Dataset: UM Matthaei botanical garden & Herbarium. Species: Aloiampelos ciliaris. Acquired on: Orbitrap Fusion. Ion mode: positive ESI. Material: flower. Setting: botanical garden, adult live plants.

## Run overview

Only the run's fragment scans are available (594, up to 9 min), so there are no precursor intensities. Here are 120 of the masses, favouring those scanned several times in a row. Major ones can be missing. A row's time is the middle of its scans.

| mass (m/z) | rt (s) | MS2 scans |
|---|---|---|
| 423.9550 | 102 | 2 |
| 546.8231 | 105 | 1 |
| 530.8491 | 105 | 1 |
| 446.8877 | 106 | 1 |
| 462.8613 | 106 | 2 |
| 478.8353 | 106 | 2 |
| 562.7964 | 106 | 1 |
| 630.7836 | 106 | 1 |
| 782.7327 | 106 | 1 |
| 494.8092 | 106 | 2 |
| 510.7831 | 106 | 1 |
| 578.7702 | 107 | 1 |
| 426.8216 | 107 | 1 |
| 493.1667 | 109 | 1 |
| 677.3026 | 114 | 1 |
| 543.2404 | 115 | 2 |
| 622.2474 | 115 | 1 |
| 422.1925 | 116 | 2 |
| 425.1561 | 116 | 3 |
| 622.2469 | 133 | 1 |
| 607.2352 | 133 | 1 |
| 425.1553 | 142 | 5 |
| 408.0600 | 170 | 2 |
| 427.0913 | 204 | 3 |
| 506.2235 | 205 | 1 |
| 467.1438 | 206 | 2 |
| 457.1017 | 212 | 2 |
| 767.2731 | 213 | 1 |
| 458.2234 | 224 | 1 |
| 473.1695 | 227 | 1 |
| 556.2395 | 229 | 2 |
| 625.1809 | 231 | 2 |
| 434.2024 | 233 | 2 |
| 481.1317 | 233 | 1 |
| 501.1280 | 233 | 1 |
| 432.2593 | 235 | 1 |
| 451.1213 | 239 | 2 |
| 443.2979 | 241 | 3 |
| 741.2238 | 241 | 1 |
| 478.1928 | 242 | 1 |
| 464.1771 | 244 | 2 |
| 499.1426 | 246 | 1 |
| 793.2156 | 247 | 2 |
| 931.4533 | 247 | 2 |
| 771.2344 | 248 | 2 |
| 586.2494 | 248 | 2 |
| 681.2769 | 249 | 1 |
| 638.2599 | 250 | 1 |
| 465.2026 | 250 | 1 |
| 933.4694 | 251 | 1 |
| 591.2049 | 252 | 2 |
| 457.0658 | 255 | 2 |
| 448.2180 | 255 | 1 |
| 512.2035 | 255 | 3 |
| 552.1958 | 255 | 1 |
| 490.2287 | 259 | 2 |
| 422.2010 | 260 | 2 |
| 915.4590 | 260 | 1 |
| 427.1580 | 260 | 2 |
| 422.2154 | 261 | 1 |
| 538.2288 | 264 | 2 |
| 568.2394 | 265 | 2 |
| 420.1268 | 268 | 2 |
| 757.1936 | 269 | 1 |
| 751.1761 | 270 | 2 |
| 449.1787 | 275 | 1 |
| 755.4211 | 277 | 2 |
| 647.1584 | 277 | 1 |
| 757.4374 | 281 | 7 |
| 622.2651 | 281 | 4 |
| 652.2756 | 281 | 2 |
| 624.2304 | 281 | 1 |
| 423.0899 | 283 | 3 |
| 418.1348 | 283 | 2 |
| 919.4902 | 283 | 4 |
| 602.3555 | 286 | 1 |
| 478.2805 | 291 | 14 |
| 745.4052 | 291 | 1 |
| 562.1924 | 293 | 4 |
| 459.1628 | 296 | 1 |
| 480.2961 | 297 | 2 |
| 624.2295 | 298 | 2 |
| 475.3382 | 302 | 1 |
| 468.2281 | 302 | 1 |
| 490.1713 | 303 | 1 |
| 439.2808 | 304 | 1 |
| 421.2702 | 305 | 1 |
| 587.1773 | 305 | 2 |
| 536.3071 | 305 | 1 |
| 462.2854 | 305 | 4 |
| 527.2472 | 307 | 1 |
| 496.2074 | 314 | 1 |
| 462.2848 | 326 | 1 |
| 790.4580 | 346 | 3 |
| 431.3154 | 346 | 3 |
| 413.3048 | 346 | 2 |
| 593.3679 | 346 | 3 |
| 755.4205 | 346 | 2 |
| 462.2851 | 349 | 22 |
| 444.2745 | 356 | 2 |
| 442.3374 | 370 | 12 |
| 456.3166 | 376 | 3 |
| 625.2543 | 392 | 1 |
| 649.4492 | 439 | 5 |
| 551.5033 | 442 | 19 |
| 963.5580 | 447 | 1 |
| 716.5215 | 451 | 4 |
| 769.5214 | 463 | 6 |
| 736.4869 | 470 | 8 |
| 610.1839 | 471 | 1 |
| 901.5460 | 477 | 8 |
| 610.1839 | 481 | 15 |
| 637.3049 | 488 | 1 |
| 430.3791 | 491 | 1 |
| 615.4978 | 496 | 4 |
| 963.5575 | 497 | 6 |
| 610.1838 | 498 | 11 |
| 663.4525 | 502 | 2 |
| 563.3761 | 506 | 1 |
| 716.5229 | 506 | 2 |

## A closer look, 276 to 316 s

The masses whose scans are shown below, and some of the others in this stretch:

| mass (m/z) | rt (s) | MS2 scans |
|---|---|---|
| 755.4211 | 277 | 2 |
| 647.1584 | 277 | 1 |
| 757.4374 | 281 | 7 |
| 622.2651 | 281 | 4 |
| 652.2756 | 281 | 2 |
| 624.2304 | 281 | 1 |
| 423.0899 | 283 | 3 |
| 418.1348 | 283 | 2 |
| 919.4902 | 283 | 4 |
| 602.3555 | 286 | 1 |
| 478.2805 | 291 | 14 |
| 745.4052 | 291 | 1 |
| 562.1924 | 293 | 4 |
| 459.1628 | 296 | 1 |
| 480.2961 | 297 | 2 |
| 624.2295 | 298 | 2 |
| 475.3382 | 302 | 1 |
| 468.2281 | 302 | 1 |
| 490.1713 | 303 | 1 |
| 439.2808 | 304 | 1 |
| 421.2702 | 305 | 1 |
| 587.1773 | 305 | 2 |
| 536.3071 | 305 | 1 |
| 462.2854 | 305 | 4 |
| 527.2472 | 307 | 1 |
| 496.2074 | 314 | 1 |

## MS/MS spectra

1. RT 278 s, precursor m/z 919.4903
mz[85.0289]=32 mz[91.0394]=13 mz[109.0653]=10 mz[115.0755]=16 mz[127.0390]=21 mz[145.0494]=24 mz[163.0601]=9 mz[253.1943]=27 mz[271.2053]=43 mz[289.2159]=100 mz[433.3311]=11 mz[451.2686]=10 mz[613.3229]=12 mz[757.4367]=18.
The ion is C45H75O19+. Class: Steroids and steroid derivatives.
Structure candidates for C45H74O19 [M+H]+, most likely first: CC(CCC1(O)OC2CC3C4CC=C5CC(OC6OC(CO)C(OC7OC(CO)C(O)C(O)C7O)C(O)C6O)CCC5(C)C4CCC3(C)C2C1C)COC1OC(CO)C(O)C(O)C1O: 0.05 | CC(CCC1(O)OC2CC3C4CC=C5CC(OC6OC(CO)C(O)C(O)C6OC6OC(CO)C(O)C(O)C6O)CCC5(C)C4CCC3(C)C2C1C)COC1OC(CO)C(O)C(O)C1O: 0.04 | Melongoside O, CC(CCC1(O)OC2CC3C4CC=C5CC(OC6OC(CO)C(O)C(OC7OC(CO)C(O)C(O)C7O)C6O)CCC5(C)C4CCC3(C)C2C1C)COC1OC(CO)C(O)C(O)C1O: 0.04 | none of these: 0.87
Peak assignments: m/z 85.0289 C4H5O2+ | m/z 91.0394 C3H7O3+ | m/z 109.0653 C7H9O+ | m/z 115.0755 C6H11O2+ | m/z 127.0390 C6H7O3+ | m/z 145.0494 C6H9O4+ | m/z 163.0601 C6H11O5+ | m/z 253.1943 C19H25+ | m/z 271.2053 C19H27O+ | m/z 289.2159 C19H29O2+ | m/z 433.3311 C27H45O4+ | m/z 451.2686 C25H39O7+ | m/z 613.3229 C31H49O12+ | m/z 757.4367 C39H65O14+

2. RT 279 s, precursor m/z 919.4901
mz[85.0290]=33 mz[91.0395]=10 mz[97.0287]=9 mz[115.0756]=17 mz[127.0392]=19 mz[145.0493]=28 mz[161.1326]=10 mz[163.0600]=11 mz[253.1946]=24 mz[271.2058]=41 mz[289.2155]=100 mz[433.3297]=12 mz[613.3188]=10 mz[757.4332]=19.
The ion is C45H75O19+. Class: Steroids and steroid derivatives.
Structure candidates for C45H74O19 [M+H]+, most likely first: CC(CCC1(O)OC2CC3C4CC=C5CC(OC6OC(CO)C(OC7OC(CO)C(O)C(O)C7O)C(O)C6O)CCC5(C)C4CCC3(C)C2C1C)COC1OC(CO)C(O)C(O)C1O: 0.05 | CC(CCC1(O)OC2CC3C4CC=C5CC(OC6OC(CO)C(O)C(O)C6OC6OC(CO)C(O)C(O)C6O)CCC5(C)C4CCC3(C)C2C1C)COC1OC(CO)C(O)C(O)C1O: 0.04 | Melongoside O, CC(CCC1(O)OC2CC3C4CC=C5CC(OC6OC(CO)C(O)C(OC7OC(CO)C(O)C(O)C7O)C6O)CCC5(C)C4CCC3(C)C2C1C)COC1OC(CO)C(O)C(O)C1O: 0.04 | none of these: 0.87
Peak assignments: m/z 85.0290 C4H5O2+ | m/z 91.0395 C3H7O3+ | m/z 97.0287 C5H5O2+ | m/z 115.0756 C6H11O2+ | m/z 127.0392 C6H7O3+ | m/z 145.0493 C6H9O4+ | m/z 161.1326 C12H17+ | m/z 163.0600 C6H11O5+ | m/z 253.1946 C19H25+ | m/z 271.2058 C19H27O+ | m/z 289.2155 C19H29O2+ | m/z 433.3297 C27H45O4+

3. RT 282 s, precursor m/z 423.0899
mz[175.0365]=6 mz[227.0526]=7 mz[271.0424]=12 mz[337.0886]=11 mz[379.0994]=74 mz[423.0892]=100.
Likely formula C17H20O11 ([M+Na]+, ion C17H20NaO11+). Class: Organooxygen compounds.
Structure candidates for C17H20O11 [M+Na]+, most likely first: COC(=O)c1ccccc1OC1OC(COC(=O)CC(=O)O)C(O)C(O)C1O (in silico): 0.21 | none of these: 0.79
Peak assignments: m/z 175.0365 C8H8NaO3+ | m/z 227.0526 C8H12NaO6+ | m/z 271.0424 C9H12NaO8+ | m/z 337.0886 C14H18NaO8+ | m/z 379.0994 C16H20NaO9+ | m/z 423.0892 C17H20NaO11+ (precursor)

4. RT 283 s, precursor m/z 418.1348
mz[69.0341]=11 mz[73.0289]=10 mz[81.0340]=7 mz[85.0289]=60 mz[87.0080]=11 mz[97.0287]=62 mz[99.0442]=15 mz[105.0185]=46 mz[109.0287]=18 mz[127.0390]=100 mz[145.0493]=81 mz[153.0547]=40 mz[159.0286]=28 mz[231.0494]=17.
Appears at about the same time as scan 3, and together they fit one molecule, C17H20O11, as [M+Na]+ there and [M+NH4]+ here. The ion is then C17H24NO11+.
Structure candidates for C17H20O11 [M+NH4]+, most likely first: COC(=O)c1ccccc1OC1OC(COC(=O)CC(=O)O)C(O)C(O)C1O (in silico): 0.11 | none of these: 0.89
Peak assignments: m/z 69.0341 C4H5O+ | m/z 73.0289 C3H5O2+ | m/z 81.0340 C5H5O+ | m/z 85.0289 C4H5O2+ | m/z 87.0080 C3H3O3+ | m/z 97.0287 C5H5O2+ | m/z 99.0442 C5H7O2+ | m/z 105.0185 C3H5O4+ | m/z 109.0287 C6H5O2+ | m/z 127.0390 C6H7O3+ | m/z 145.0493 C6H9O4+ | m/z 153.0547 C8H9O3+ | m/z 159.0286 C6H7O5+ | m/z 231.0494 C9H11O7+

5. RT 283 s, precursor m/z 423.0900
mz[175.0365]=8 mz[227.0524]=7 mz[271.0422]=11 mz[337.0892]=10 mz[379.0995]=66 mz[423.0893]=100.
Likely formula C17H20O11 ([M+Na]+, ion C17H20NaO11+). Class: Organooxygen compounds.
Structure candidates for C17H20O11 [M+Na]+, most likely first: COC(=O)c1ccccc1OC1OC(COC(=O)CC(=O)O)C(O)C(O)C1O (in silico): 0.21 | none of these: 0.79
Peak assignments: m/z 175.0365 C8H8NaO3+ | m/z 227.0524 C8H12NaO6+ | m/z 271.0422 C9H12NaO8+ | m/z 337.0892 C14H18NaO8+ | m/z 379.0995 C16H20NaO9+ | m/z 423.0893 C17H20NaO11+ (precursor)

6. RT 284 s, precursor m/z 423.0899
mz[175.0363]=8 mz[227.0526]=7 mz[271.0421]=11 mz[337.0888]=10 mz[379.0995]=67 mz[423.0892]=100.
Likely formula C17H20O11 ([M+Na]+, ion C17H20NaO11+). Class: Organooxygen compounds.
Structure candidates for C17H20O11 [M+Na]+, most likely first: COC(=O)c1ccccc1OC1OC(COC(=O)CC(=O)O)C(O)C(O)C1O (in silico): 0.21 | none of these: 0.79
Peak assignments: m/z 175.0363 C8H8NaO3+ | m/z 227.0526 C8H12NaO6+ | m/z 271.0421 C9H12NaO8+ | m/z 337.0888 C14H18NaO8+ | m/z 379.0995 C16H20NaO9+ | m/z 423.0892 C17H20NaO11+ (precursor)

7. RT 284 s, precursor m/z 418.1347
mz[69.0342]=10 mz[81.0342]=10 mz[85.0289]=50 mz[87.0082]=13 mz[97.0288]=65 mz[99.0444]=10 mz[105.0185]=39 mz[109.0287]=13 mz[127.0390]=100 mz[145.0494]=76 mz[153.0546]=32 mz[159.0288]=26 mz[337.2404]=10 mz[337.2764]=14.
Comes out with scan 3, and the two masses fit one molecule, C17H20O11, as [M+Na]+ there and [M+NH4]+ here. That would make the ion C17H24NO11+.
Structure candidates for C17H20O11 [M+NH4]+, most likely first: COC(=O)c1ccccc1OC1OC(COC(=O)CC(=O)O)C(O)C(O)C1O (in silico): 0.11 | none of these: 0.89
Peak assignments: m/z 69.0342 C4H5O+ | m/z 81.0342 C5H5O+ | m/z 85.0289 C4H5O2+ | m/z 87.0082 C3H3O3+ | m/z 97.0288 C5H5O2+ | m/z 99.0444 C5H7O2+ | m/z 105.0185 C3H5O4+ | m/z 109.0287 C6H5O2+ | m/z 127.0390 C6H7O3+ | m/z 145.0494 C6H9O4+ | m/z 153.0546 C8H9O3+ | m/z 159.0288 C6H7O5+

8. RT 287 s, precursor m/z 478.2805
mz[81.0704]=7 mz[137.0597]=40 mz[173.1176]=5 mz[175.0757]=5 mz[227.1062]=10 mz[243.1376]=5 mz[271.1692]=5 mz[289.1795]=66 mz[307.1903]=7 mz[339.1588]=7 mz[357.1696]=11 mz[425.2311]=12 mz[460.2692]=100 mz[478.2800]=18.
Tentative composition C26H40NO7+.
Peak assignments: m/z 81.0704 C6H9+ | m/z 137.0597 C8H9O2+ | m/z 173.1176 C9H17O3+ | m/z 175.0757 C11H11O2+ | m/z 227.1062 C15H15O2+ | m/z 243.1376 C16H19O2+ | m/z 271.1692 C18H23O2+ | m/z 289.1795 C18H25O3+ | m/z 307.1903 C18H27O4+ | m/z 425.2311 C26H33O5+ | m/z 460.2692 C26H38NO6+ | m/z 478.2800 C26H40NO7+ (precursor)

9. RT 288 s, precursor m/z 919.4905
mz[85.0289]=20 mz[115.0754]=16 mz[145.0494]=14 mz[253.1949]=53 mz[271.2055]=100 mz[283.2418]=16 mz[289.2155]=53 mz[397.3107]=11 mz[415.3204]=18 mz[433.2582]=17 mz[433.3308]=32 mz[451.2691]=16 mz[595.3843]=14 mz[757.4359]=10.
The ion is C45H75O19+. Class: Steroids and steroid derivatives.
Structure candidates for C45H74O19 [M+H]+, most likely first: CC(CCC1(O)OC2CC3C4CC=C5CC(OC6OC(CO)C(OC7OC(CO)C(O)C(O)C7O)C(O)C6O)CCC5(C)C4CCC3(C)C2C1C)COC1OC(CO)C(O)C(O)C1O: 0.04 | Melongoside O, CC(CCC1(O)OC2CC3C4CC=C5CC(OC6OC(CO)C(O)C(OC7OC(CO)C(O)C(O)C7O)C6O)CCC5(C)C4CCC3(C)C2C1C)COC1OC(CO)C(O)C(O)C1O: 0.04 | CC(CCC1(O)OC2CC3C4CC=C5CC(OC6OC(CO)C(O)C(O)C6OC6OC(CO)C(O)C(O)C6O)CCC5(C)C4CCC3(C)C2C1C)COC1OC(CO)C(O)C(O)C1O: 0.03 | none of these: 0.89
Peak assignments: m/z 85.0289 C4H5O2+ | m/z 115.0754 C6H11O2+ | m/z 145.0494 C6H9O4+ | m/z 253.1949 C19H25+ | m/z 271.2055 C19H27O+ | m/z 283.2418 C21H31+ | m/z 289.2155 C19H29O2+ | m/z 397.3107 C27H41O2+ | m/z 415.3204 C27H43O3+ | m/z 433.2582 C25H37O6+ | m/z 433.3308 C27H45O4+ | m/z 451.2691 C25H39O7+ | m/z 595.3843 C33H55O9+ | m/z 757.4359 C39H65O14+

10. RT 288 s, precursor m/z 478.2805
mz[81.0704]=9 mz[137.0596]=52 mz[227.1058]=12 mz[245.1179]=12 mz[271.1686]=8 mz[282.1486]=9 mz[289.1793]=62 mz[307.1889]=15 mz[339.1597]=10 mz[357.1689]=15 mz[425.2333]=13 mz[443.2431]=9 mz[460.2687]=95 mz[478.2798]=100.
Tentative composition C26H40NO7+.
Peak assignments: m/z 81.0704 C6H9+ | m/z 137.0596 C8H9O2+ | m/z 227.1058 C15H15O2+ | m/z 245.1179 C15H17O3+ | m/z 271.1686 C18H23O2+ | m/z 289.1793 C18H25O3+ | m/z 425.2333 C26H33O5+ | m/z 443.2431 C26H35O6+ | m/z 460.2687 C26H38NO6+ | m/z 478.2798 C26H40NO7+ (precursor)

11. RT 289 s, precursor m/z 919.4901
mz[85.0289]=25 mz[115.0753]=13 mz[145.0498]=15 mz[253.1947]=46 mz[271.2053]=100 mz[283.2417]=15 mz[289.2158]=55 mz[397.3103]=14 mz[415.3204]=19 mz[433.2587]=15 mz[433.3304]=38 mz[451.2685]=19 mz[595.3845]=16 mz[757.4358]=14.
The ion is C45H75O19+. Class: Steroids and steroid derivatives.
Structure candidates for C45H74O19 [M+H]+, most likely first: CC(CCC1(O)OC2CC3C4CC=C5CC(OC6OC(CO)C(OC7OC(CO)C(O)C(O)C7O)C(O)C6O)CCC5(C)C4CCC3(C)C2C1C)COC1OC(CO)C(O)C(O)C1O: 0.04 | Melongoside O, CC(CCC1(O)OC2CC3C4CC=C5CC(OC6OC(CO)C(O)C(OC7OC(CO)C(O)C(O)C7O)C6O)CCC5(C)C4CCC3(C)C2C1C)COC1OC(CO)C(O)C(O)C1O: 0.04 | CC(CCC1(O)OC2CC3C4CC=C5CC(OC6OC(CO)C(O)C(O)C6OC6OC(CO)C(O)C(O)C6O)CCC5(C)C4CCC3(C)C2C1C)COC1OC(CO)C(O)C(O)C1O: 0.03 | none of these: 0.89
Peak assignments: m/z 85.0289 C4H5O2+ | m/z 115.0753 C6H11O2+ | m/z 145.0498 C6H9O4+ | m/z 253.1947 C19H25+ | m/z 271.2053 C19H27O+ | m/z 283.2417 C21H31+ | m/z 289.2158 C19H29O2+ | m/z 397.3103 C27H41O2+ | m/z 415.3204 C27H43O3+ | m/z 433.2587 C25H37O6+ | m/z 433.3304 C27H45O4+ | m/z 451.2685 C25H39O7+ | m/z 595.3845 C33H55O9+ | m/z 757.4358 C39H65O14+

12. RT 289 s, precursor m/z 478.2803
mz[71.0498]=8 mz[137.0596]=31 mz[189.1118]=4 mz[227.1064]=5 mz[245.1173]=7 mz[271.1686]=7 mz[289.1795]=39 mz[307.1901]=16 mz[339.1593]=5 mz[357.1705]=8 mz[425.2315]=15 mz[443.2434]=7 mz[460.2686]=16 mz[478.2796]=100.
Tentative composition C26H40NO7+.
Peak assignments: m/z 71.0498 C4H7O+ | m/z 137.0596 C8H9O2+ | m/z 189.1118 C9H17O4+ | m/z 227.1064 C15H15O2+ | m/z 245.1173 C15H17O3+ | m/z 271.1686 C18H23O2+ | m/z 289.1795 C18H25O3+ | m/z 307.1901 C18H27O4+ | m/z 425.2315 C26H33O5+ | m/z 443.2434 C26H35O6+ | m/z 460.2686 C26H38NO6+ | m/z 478.2796 C26H40NO7+ (precursor)

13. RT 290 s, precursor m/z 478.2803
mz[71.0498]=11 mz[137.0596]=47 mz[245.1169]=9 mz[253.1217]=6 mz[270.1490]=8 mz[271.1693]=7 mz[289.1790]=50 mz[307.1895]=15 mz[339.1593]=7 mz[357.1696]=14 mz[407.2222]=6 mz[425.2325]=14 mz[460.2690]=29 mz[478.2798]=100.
Tentative composition C26H40NO7+.
Peak assignments: m/z 71.0498 C4H7O+ | m/z 137.0596 C8H9O2+ | m/z 245.1169 C15H17O3+ | m/z 253.1217 C17H17O2+ | m/z 270.1490 C17H20NO2+ | m/z 271.1693 C18H23O2+ | m/z 289.1790 C18H25O3+ | m/z 307.1895 C18H27O4+ | m/z 407.2222 C26H31O4+ | m/z 425.2325 C26H33O5+ | m/z 460.2690 C26H38NO6+ | m/z 478.2798 C26H40NO7+ (precursor)

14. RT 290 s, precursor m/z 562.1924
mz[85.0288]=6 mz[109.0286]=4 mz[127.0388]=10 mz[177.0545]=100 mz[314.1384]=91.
Likely formula C27H31NO12 ([M+H]+, ion C27H32NO12+). Class: Organooxygen compounds.
Peak assignments: m/z 85.0288 C4H5O2+ | m/z 109.0286 C6H5O2+ | m/z 127.0388 C6H7O3+ | m/z 177.0545 C10H9O3+ | m/z 314.1384 C18H20NO4+

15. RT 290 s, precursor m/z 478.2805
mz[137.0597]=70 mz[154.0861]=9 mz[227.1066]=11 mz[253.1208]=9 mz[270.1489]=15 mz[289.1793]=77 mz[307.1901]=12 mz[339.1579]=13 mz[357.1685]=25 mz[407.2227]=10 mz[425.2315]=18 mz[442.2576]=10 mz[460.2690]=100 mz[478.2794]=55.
Tentative composition C26H40NO7+.
Peak assignments: m/z 137.0597 C8H9O2+ | m/z 154.0861 C8H12NO2+ | m/z 227.1066 C15H15O2+ | m/z 270.1489 C17H20NO2+ | m/z 289.1793 C18H25O3+ | m/z 307.1901 C18H27O4+ | m/z 407.2227 C26H31O4+ | m/z 425.2315 C26H33O5+ | m/z 442.2576 C26H36NO5+ | m/z 460.2690 C26H38NO6+ | m/z 478.2794 C26H40NO7+ (precursor)

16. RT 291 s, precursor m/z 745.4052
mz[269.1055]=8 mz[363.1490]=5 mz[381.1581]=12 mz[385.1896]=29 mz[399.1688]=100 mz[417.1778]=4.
Tentative composition C33H62NO17+. The selected precursor is its M+1 isotope peak.

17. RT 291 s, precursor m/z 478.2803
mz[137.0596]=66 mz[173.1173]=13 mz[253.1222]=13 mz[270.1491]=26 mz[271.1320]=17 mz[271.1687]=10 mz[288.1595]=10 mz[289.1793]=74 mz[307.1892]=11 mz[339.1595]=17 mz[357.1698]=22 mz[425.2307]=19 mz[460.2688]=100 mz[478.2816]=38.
Tentative composition C26H40NO7+.
Peak assignments: m/z 137.0596 C8H9O2+ | m/z 173.1173 C9H17O3+ | m/z 253.1222 C17H17O2+ | m/z 270.1491 C17H20NO2+ | m/z 271.1320 C17H19O3+ | m/z 271.1687 C18H23O2+ | m/z 288.1595 C17H22NO3+ | m/z 289.1793 C18H25O3+ | m/z 307.1892 C18H27O4+ | m/z 425.2307 C26H33O5+ | m/z 460.2688 C26H38NO6+ | m/z 478.2816 C26H40NO7+ (precursor)

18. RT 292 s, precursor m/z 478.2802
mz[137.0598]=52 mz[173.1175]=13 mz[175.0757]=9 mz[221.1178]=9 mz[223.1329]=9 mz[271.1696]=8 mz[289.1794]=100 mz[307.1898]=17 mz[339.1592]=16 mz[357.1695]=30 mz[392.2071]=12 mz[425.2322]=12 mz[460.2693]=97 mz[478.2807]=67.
Tentative composition C26H40NO7+.
Peak assignments: m/z 137.0598 C8H9O2+ | m/z 173.1175 C9H17O3+ | m/z 175.0757 C11H11O2+ | m/z 221.1178 C13H17O3+ | m/z 223.1329 C13H19O3+ | m/z 271.1696 C18H23O2+ | m/z 289.1794 C18H25O3+ | m/z 307.1898 C18H27O4+ | m/z 392.2071 C21H30NO6+ | m/z 425.2322 C26H33O5+ | m/z 460.2693 C26H38NO6+ | m/z 478.2807 C26H40NO7+ (precursor)

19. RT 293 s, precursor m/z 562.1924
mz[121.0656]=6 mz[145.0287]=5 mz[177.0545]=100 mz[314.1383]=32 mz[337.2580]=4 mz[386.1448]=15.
Likely formula C27H31NO12 ([M+H]+, ion C27H32NO12+). Class: Organooxygen compounds.
Peak assignments: m/z 121.0656 C8H9O+ | m/z 145.0287 C9H5O2+ | m/z 177.0545 C10H9O3+ | m/z 314.1383 C18H20NO4+ | m/z 386.1448 C17H24NO9+

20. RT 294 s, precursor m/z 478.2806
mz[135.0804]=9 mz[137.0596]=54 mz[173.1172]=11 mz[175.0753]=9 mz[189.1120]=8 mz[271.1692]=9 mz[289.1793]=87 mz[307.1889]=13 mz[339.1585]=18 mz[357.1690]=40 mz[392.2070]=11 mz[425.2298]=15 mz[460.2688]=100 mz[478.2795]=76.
Tentative composition C26H40NO7+.
Peak assignments: m/z 135.0804 C9H11O+ | m/z 137.0596 C8H9O2+ | m/z 173.1172 C9H17O3+ | m/z 175.0753 C11H11O2+ | m/z 189.1120 C9H17O4+ | m/z 271.1692 C18H23O2+ | m/z 289.1793 C18H25O3+ | m/z 392.2070 C21H30NO6+ | m/z 460.2688 C26H38NO6+ | m/z 478.2795 C26H40NO7+ (precursor)

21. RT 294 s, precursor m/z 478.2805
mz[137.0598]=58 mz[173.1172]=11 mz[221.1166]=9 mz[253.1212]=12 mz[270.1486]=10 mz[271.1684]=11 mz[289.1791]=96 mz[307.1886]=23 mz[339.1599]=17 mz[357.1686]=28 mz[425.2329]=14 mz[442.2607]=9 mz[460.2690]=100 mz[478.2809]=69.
Tentative composition C26H40NO7+.
Peak assignments: m/z 137.0598 C8H9O2+ | m/z 173.1172 C9H17O3+ | m/z 221.1166 C13H17O3+ | m/z 253.1212 C17H17O2+ | m/z 270.1486 C17H20NO2+ | m/z 271.1684 C18H23O2+ | m/z 289.1791 C18H25O3+ | m/z 425.2329 C26H33O5+ | m/z 442.2607 C26H36NO5+ | m/z 460.2690 C26H38NO6+ | m/z 478.2809 C26H40NO7+ (precursor)

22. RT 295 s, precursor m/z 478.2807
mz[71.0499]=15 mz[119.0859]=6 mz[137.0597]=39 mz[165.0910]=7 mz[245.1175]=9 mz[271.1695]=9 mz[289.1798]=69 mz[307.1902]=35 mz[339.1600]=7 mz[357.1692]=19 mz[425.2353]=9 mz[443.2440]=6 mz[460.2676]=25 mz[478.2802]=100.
Tentative composition C26H40NO7+.
Peak assignments: m/z 71.0499 C4H7O+ | m/z 119.0859 C9H11+ | m/z 137.0597 C8H9O2+ | m/z 165.0910 C10H13O2+ | m/z 245.1175 C15H17O3+ | m/z 271.1695 C18H23O2+ | m/z 289.1798 C18H25O3+ | m/z 307.1902 C18H27O4+ | m/z 443.2440 C26H35O6+ | m/z 460.2676 C26H38NO6+ | m/z 478.2802 C26H40NO7+ (precursor)

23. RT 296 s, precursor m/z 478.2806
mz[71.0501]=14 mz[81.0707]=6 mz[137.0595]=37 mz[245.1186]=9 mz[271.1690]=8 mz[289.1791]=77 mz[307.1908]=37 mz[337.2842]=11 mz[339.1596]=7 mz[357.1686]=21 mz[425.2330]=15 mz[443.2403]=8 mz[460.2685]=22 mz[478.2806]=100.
Tentative composition C26H40NO7+.
Peak assignments: m/z 71.0501 C4H7O+ | m/z 81.0707 C6H9+ | m/z 137.0595 C8H9O2+ | m/z 245.1186 C15H17O3+ | m/z 271.1690 C18H23O2+ | m/z 289.1791 C18H25O3+ | m/z 307.1908 C18H27O4+ | m/z 425.2330 C26H33O5+ | m/z 460.2685 C26H38NO6+ | m/z 478.2806 C26H40NO7+ (precursor)

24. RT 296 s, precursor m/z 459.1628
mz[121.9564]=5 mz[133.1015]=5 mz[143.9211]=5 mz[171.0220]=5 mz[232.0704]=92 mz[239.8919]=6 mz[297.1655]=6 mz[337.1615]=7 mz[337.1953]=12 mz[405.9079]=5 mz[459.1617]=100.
Tentative composition C22H28NaO9+.
Structure candidates for C22H28O9 [M+Na]+, most likely first: COc1cc(C(O)C(CO)Oc2c(OC)cc(C=CCO)cc2OC)cc(OC)c1O: 0.12 | COc1cc(CC2CO2)cc(OC)c1OC(C)C(O)c1cc(OC)c(OC)c(O)c1O (in silico): 0.08 | none of these: 0.80
Peak assignments: m/z 133.1015 C10H13+ | m/z 232.0704 C11H13NaO4+• | m/z 459.1617 C22H28NaO9+ (precursor)

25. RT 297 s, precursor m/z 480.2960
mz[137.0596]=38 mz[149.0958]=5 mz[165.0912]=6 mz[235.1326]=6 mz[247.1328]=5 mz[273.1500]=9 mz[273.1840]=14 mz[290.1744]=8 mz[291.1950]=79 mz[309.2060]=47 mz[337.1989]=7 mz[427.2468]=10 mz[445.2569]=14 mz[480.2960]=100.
Tentative composition C26H42NO7+. Another ion of the same compound would help confirm this.
Peak assignments: m/z 137.0596 C8H9O2+ | m/z 149.0958 C10H13O+ | m/z 165.0912 C10H13O2+ | m/z 235.1326 C14H19O3+ | m/z 247.1328 C15H19O3+ | m/z 273.1500 C17H21O3+ | m/z 273.1840 C18H25O2+ | m/z 290.1744 C17H24NO3+ | m/z 291.1950 C18H27O3+ | m/z 309.2060 C18H29O4+ | m/z 427.2468 C26H35O5+ | m/z 445.2569 C26H37O6+ | m/z 480.2960 C26H42NO7+ (precursor)

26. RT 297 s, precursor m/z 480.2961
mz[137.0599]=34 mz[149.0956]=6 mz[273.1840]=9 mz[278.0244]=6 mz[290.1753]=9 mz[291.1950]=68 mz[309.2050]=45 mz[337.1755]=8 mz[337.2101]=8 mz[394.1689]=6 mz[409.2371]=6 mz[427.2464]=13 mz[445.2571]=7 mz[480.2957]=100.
Tentative composition C26H42NO7+. Another ion of the same compound would help confirm this.
Peak assignments: m/z 137.0599 C8H9O2+ | m/z 149.0956 C10H13O+ | m/z 273.1840 C18H25O2+ | m/z 290.1753 C17H24NO3+ | m/z 291.1950 C18H27O3+ | m/z 309.2050 C18H29O4+ | m/z 409.2371 C26H33O4+ | m/z 427.2464 C26H35O5+ | m/z 445.2571 C26H37O6+ | m/z 480.2957 C26H42NO7+ (precursor)

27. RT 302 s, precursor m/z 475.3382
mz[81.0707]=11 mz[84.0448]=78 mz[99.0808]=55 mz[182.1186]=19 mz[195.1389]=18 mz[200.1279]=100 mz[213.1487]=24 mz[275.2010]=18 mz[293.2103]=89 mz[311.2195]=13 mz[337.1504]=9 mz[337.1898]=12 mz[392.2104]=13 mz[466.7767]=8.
Small ions: 99.0808 C6H11O+, 84.0448 C4H6NO+, 81.0707 C6H9+. Often a marker: 84.0448 (glutamate or glutamine fragment); isomers are possible. No formula scored well. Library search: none.

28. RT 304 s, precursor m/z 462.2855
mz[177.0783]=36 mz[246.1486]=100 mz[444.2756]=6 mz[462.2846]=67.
Formula only (level 4): C26H39NO6, [M+H]+.
Peak assignments: m/z 177.0783 C10H11NO2+• | m/z 246.1486 C15H20NO2+ | m/z 444.2756 C26H38NO5+ | m/z 462.2846 C26H40NO6+ (precursor)

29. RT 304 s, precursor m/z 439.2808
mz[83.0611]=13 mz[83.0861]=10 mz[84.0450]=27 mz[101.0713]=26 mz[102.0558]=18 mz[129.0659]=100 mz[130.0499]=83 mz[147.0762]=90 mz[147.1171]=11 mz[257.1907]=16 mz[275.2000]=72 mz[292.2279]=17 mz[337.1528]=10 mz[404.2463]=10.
Tentative composition C23H39N2O6+. Another ion of the same compound would help confirm this.
Peak assignments: m/z 83.0611 C4H7N2+ | m/z 83.0861 C6H11+ | m/z 84.0450 C4H6NO+ | m/z 101.0713 C4H9N2O+ | m/z 102.0558 C4H8NO2+ | m/z 129.0659 C5H9N2O2+ | m/z 130.0499 C5H8NO3+ | m/z 147.0762 C5H11N2O3+ | m/z 147.1171 C11H15+ | m/z 257.1907 C18H25O+ | m/z 275.2000 C18H27O2+ | m/z 292.2279 C18H30NO2+ | m/z 337.1528 C17H23NO6+•

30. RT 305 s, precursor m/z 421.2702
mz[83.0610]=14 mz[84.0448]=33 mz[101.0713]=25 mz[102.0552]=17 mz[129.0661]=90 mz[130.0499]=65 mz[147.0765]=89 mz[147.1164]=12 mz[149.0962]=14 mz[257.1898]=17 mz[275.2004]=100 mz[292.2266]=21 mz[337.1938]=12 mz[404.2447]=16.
The ion is C23H37N2O5+. Class: Carboxylic acids and derivatives.
Peak assignments: m/z 83.0610 C4H7N2+ | m/z 84.0448 C4H6NO+ | m/z 101.0713 C4H9N2O+ | m/z 102.0552 C4H8NO2+ | m/z 129.0661 C5H9N2O2+ | m/z 130.0499 C5H8NO3+ | m/z 147.0765 C5H11N2O3+ | m/z 147.1164 C11H15+ | m/z 149.0962 C10H13O+ | m/z 257.1898 C18H25O+ | m/z 275.2004 C18H27O2+ | m/z 292.2266 C18H30NO2+ | m/z 404.2447 C23H34NO5+

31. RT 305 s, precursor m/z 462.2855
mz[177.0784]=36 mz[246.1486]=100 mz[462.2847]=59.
Ranked ion formulas (unconfirmed): C26H40NO6+, score 0.85. Top candidate: [M+H]+ of C26H39NO6. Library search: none.

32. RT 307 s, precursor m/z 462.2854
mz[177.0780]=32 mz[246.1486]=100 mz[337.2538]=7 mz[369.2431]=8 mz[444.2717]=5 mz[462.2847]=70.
Ranked ion formulas (unconfirmed): C26H40NO6+, score 0.88. Top candidate: [M+H]+ of C26H39NO6. Under C26H40NO6+: fragment formulas: 369.2431 C24H33O3+, 337.2538 C24H33O+, 246.1486 C15H20NO2+. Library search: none.

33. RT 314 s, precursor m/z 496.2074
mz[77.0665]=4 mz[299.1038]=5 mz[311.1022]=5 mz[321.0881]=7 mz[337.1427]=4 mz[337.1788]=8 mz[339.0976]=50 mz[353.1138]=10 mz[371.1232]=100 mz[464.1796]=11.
Tentative composition C26H30N3O7+. Another ion of the same compound would help confirm this.
Peak assignments: m/z 299.1038 C16H15N2O4+ | m/z 311.1022 C17H15N2O4+ | m/z 321.0881 C18H13N2O4+ | m/z 337.1427 C21H21O4+ | m/z 339.0976 C18H15N2O5+ | m/z 353.1138 C19H17N2O5+ | m/z 371.1232 C19H19N2O6+

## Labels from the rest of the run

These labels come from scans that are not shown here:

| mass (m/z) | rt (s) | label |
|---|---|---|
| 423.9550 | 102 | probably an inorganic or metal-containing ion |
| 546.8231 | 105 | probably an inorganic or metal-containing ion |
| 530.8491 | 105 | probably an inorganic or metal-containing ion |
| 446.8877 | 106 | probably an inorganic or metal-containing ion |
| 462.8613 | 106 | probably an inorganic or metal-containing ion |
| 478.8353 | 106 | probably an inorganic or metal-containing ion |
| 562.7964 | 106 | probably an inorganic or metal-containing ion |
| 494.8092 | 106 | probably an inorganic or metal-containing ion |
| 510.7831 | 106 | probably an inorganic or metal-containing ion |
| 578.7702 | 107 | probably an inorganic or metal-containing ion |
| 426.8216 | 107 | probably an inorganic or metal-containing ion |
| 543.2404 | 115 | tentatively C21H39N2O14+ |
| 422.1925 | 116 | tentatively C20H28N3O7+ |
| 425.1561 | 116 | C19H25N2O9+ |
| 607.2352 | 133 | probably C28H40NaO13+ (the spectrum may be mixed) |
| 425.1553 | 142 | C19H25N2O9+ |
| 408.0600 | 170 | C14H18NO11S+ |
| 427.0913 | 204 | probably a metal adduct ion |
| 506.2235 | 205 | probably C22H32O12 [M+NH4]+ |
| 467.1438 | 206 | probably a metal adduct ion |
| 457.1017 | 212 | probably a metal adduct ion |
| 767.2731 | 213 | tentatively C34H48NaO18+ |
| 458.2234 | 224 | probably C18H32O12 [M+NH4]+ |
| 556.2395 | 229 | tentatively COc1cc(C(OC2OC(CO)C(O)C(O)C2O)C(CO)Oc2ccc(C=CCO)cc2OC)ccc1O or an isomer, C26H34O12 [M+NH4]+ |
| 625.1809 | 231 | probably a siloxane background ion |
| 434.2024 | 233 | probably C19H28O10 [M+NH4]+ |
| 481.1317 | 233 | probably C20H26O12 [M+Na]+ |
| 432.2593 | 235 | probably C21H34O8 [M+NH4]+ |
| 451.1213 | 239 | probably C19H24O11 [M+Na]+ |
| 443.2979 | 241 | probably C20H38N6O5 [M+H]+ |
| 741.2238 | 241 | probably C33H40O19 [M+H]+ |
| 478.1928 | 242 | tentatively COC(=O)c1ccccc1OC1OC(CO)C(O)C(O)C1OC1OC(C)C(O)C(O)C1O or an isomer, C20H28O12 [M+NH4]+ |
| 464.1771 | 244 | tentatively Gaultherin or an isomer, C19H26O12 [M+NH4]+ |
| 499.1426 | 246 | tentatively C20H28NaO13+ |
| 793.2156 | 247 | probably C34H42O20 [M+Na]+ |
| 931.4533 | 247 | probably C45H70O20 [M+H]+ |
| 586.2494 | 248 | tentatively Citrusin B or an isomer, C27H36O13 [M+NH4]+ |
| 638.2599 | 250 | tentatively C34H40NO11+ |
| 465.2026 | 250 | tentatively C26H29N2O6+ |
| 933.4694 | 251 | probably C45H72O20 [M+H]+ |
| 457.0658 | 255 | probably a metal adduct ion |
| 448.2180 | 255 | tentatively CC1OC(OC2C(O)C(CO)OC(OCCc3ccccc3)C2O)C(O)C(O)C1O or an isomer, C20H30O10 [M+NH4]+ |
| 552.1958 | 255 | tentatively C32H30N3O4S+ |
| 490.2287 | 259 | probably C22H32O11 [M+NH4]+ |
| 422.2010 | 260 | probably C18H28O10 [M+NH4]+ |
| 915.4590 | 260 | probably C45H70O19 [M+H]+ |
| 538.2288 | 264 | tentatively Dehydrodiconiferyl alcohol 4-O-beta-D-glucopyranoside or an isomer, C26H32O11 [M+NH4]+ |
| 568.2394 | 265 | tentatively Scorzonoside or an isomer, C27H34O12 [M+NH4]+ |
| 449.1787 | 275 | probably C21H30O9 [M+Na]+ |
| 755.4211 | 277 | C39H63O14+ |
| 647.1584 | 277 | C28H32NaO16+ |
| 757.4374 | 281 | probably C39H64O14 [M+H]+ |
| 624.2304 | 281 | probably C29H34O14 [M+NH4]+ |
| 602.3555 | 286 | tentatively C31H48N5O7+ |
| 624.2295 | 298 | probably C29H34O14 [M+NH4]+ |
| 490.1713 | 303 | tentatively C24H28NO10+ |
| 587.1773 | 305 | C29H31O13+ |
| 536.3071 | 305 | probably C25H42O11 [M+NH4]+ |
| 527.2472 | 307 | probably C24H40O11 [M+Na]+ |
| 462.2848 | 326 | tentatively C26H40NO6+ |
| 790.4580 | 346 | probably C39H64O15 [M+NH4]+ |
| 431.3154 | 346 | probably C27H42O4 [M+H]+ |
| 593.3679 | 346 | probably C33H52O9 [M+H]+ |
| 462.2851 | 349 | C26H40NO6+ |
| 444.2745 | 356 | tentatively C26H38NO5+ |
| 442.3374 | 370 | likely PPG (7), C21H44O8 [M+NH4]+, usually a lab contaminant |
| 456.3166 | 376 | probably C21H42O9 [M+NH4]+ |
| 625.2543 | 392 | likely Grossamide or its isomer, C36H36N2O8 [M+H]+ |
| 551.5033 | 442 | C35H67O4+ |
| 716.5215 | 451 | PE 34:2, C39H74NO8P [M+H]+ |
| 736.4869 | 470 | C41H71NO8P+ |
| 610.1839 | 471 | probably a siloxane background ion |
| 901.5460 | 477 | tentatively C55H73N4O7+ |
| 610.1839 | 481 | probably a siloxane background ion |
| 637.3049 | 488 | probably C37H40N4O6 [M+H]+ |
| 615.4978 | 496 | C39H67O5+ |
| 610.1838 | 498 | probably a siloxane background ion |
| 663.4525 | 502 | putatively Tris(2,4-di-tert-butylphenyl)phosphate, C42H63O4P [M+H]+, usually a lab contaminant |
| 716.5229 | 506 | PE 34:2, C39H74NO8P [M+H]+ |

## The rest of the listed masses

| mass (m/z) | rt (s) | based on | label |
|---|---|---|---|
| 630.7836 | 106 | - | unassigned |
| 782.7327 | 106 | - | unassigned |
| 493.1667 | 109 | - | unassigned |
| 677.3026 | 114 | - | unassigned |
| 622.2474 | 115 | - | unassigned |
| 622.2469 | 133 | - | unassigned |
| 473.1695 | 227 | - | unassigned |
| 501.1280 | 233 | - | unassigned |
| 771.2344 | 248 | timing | probably [M+H]+ of the molecule that gives 793.2156 (C34H42O20) |
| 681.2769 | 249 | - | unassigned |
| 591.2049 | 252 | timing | probably [M+Na]+ of the molecule that gives 586.2494 (tentatively Citrusin B or an isomer) |
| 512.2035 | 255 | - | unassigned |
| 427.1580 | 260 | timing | probably [M+Na]+ of the molecule that gives 422.2010 (C18H28O10) |
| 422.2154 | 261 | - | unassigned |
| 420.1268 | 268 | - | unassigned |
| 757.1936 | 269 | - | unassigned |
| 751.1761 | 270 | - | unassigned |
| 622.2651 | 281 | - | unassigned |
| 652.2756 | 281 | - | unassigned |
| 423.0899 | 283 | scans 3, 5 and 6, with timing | probably [M+Na]+ of the molecule that gives 418.1348 (C17H20O11) |
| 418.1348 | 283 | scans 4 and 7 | probably C17H20O11 [M+NH4]+ |
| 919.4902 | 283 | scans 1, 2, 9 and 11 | C45H75O19+ |
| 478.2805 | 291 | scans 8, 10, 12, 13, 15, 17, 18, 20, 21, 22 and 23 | tentatively C26H40NO7+ |
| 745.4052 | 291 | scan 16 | perhaps an isotope peak of C33H62NO17+ |
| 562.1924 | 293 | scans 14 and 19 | probably C27H31NO12 [M+H]+ |
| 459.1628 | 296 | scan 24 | tentatively C22H28NaO9+ |
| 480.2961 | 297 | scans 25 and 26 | tentatively C26H42NO7+ |
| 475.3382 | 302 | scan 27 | unassigned |
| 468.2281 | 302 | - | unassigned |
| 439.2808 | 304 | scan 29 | tentatively C23H39N2O6+ |
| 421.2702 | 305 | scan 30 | C23H37N2O5+ |
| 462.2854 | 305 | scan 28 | probably C26H39NO6 [M+H]+ |
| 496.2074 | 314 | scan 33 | tentatively C26H30N3O7+ |
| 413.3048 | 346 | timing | probably [M+H-H2O]+ of the molecule that gives 431.3154 (C27H42O4) |
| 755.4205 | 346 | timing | probably [M+H-H2O]+ of the molecule that gives 790.4580 (C39H64O15) |
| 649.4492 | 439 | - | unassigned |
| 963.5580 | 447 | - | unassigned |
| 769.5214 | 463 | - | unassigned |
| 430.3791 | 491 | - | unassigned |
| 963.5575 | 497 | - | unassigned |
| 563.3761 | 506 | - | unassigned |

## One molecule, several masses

- At 247 s, 2 masses probably come from one molecule, C34H42O20: 793.2156 [M+Na]+ and 771.2344 [M+H]+.
- At 248 s, 2 masses probably come from one molecule, tentatively Citrusin B or an isomer (C27H36O13): 586.2494 [M+NH4]+ and 591.2049 [M+Na]+.
- At 260 s, 2 masses probably come from one molecule, C18H28O10: 422.2010 [M+NH4]+ and 427.1580 [M+Na]+.
- At 283 s, 2 masses probably come from one molecule, C17H20O11: 418.1348 [M+NH4]+ and 423.0899 [M+Na]+.
- At 346 s, 2 masses probably come from one molecule, C39H64O15: 790.4580 [M+NH4]+ and 755.4205 [M+H-H2O]+.
- At 346 s, 2 masses probably come from one molecule, C27H42O4: 431.3154 [M+H]+ and 413.3048 [M+H-H2O]+.